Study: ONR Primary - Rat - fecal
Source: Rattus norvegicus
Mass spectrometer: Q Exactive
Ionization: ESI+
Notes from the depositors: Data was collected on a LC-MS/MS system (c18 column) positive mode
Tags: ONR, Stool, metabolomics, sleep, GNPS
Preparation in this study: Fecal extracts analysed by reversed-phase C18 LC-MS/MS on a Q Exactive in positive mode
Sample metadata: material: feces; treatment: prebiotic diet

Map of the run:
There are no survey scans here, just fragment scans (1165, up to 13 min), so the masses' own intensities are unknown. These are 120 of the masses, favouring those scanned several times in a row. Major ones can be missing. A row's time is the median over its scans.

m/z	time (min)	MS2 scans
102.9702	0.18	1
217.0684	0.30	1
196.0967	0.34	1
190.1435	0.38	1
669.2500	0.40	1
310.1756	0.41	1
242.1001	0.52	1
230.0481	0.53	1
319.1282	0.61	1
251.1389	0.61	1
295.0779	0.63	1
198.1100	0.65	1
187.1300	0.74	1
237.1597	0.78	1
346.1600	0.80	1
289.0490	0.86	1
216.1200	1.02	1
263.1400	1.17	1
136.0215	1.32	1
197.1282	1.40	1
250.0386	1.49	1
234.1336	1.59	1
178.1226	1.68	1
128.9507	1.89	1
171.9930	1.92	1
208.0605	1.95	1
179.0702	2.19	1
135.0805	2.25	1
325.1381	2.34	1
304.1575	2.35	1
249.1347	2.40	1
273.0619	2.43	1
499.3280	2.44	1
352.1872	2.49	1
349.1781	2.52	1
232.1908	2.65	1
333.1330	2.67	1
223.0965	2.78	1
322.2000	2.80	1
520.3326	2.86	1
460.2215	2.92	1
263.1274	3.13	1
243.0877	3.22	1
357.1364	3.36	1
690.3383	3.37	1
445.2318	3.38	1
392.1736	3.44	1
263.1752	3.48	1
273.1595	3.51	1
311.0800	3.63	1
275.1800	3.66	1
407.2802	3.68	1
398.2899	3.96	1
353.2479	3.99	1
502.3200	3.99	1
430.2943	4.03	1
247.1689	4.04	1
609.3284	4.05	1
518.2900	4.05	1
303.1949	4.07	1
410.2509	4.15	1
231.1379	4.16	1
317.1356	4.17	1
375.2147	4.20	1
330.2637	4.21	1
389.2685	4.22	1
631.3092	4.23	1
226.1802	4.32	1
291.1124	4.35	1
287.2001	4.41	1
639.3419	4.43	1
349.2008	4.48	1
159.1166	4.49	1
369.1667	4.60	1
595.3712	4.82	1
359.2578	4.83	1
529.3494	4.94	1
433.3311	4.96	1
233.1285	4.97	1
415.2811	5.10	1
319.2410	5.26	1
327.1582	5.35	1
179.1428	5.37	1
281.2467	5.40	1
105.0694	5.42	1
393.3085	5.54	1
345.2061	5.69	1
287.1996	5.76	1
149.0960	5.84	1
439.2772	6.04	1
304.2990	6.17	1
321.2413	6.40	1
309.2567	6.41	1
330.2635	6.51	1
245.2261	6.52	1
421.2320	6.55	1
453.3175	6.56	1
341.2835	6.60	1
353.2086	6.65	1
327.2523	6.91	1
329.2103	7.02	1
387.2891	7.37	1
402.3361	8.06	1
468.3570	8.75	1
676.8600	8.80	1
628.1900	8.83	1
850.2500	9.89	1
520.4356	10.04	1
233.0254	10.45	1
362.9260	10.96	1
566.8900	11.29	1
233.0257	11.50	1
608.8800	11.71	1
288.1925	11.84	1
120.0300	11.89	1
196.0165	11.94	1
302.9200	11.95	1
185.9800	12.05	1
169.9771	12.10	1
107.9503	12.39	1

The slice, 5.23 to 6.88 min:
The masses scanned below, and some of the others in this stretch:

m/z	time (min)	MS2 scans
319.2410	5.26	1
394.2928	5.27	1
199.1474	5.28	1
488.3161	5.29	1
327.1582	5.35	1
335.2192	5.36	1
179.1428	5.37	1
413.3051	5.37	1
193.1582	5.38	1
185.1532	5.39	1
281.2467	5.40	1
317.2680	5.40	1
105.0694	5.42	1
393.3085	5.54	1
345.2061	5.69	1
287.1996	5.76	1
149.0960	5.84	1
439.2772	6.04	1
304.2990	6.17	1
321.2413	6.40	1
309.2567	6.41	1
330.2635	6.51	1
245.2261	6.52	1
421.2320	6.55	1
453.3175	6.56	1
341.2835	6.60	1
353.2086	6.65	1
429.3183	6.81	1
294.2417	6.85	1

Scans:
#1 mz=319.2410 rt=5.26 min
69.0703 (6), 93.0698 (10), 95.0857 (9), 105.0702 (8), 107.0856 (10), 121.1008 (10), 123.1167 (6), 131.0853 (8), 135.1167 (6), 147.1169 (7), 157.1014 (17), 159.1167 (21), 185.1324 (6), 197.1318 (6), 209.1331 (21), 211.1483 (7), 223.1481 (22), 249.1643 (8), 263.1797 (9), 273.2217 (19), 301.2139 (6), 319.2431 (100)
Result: Precursor loses C4H8 to 263.1797. Tentative composition C24H31+.

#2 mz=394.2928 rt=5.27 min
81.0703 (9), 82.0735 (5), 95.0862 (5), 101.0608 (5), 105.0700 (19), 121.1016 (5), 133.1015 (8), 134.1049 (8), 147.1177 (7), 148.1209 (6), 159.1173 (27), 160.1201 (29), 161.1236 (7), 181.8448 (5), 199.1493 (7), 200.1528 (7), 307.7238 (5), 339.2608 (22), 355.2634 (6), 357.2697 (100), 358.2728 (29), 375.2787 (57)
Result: By mass alone: 159.1173 C12H15+, 133.1015 C10H13+, 105.0700 C8H9+, 95.0862 C7H11+, 81.0703 C6H9+.

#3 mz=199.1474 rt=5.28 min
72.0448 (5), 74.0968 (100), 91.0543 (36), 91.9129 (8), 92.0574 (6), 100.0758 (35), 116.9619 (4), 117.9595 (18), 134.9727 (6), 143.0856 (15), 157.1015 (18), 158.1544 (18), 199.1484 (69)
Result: Precursor loses C3H6 to 157.1015, C4H8 to 143.0856. Tentative composition C15H19+. May be an in-source fragment. Some main peaks are unassigned, so the spectrum may be mixed.

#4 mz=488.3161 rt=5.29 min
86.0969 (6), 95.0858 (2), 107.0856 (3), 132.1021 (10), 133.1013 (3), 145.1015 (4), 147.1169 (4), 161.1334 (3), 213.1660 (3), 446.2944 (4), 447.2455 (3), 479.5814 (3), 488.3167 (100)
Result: [M+Na]+ of C27H47NO3S; a weak lead is CSCCNC(=O)CCC(C)C1CCC2C3CCC4CC(O)CCC4(C)C3CC(O)C12C or something close to it. Class: Steroids and steroid derivatives. This ion alone may not settle the call.

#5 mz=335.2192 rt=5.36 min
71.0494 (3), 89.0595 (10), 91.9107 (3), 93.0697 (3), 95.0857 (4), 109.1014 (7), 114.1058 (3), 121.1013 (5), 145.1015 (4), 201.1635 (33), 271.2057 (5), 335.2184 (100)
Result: Ion C18H32NaO4+, likely [M+Na]+ of C18H32O4; structure open. This ion alone may not settle the call.

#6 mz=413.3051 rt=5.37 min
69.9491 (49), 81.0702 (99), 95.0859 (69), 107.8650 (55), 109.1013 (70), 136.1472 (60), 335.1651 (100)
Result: Tentative composition C27H41O3+.

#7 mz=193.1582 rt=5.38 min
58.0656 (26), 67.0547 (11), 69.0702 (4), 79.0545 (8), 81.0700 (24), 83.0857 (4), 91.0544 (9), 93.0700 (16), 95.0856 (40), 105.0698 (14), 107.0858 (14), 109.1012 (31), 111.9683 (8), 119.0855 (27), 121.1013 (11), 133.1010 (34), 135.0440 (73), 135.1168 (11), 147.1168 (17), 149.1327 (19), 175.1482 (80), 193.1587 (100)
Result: Precursor loses H2O to 175.1482, C2H6O to 147.1168. Assigned ions: 175.1482 C13H19+, 95.0856 C7H11+. Ion C13H21O+, likely [M+H]+ of C13H20O; structure open.

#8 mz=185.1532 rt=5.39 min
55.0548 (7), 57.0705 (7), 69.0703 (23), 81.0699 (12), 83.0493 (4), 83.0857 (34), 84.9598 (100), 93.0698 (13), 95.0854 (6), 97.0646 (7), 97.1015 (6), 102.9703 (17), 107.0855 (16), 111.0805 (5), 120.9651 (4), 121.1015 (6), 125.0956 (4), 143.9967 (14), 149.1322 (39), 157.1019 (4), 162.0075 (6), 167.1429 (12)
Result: Precursor loses H2O to 167.1429, 2 H2O to 149.1322. Assigned product ions: 149.1322 C11H17+, 83.0857 C6H11+. Composition C11H21O2+; not identified further.

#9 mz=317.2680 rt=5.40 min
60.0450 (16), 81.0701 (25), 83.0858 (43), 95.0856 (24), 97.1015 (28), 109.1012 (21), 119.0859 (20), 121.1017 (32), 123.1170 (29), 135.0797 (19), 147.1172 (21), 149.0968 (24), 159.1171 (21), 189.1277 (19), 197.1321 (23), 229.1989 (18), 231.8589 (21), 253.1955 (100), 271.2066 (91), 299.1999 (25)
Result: Tentative composition C18H37O4+. A better scan would help confirm this.

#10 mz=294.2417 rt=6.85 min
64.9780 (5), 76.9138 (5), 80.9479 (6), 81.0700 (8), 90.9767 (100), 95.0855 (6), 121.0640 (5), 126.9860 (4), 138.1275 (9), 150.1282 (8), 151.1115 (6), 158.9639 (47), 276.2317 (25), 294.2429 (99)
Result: Precursor loses H2O to 276.2317. Tentative composition C18H32NO2+. A better scan would help confirm this.

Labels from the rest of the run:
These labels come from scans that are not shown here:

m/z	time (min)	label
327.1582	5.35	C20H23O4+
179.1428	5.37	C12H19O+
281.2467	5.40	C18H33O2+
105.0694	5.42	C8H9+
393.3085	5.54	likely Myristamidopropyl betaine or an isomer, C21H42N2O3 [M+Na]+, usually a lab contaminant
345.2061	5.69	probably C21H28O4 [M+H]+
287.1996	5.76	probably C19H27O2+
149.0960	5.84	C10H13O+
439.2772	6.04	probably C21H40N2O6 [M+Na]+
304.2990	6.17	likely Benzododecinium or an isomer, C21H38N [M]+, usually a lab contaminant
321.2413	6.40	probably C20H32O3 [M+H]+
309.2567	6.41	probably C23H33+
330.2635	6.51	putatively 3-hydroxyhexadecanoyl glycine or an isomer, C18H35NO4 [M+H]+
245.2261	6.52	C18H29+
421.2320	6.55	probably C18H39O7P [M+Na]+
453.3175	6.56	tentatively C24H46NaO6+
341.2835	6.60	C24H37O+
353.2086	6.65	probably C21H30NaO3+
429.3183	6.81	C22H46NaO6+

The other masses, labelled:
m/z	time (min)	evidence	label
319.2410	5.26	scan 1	tentatively C24H31+
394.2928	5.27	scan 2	unknown
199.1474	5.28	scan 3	tentatively C15H19+ (the spectrum may be mixed)
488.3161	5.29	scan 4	tentatively CSCCNC(=O)CCC(C)C1CCC2C3CCC4CC(O)CCC4(C)C3CC(O)C12C or an isomer, C27H47NO3S [M+Na]+
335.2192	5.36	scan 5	probably C18H32O4 [M+Na]+
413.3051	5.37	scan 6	tentatively C27H41O3+
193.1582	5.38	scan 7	probably C13H20O [M+H]+
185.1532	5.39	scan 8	C11H21O2+
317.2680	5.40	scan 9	tentatively C18H37O4+
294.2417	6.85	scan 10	tentatively C18H32NO2+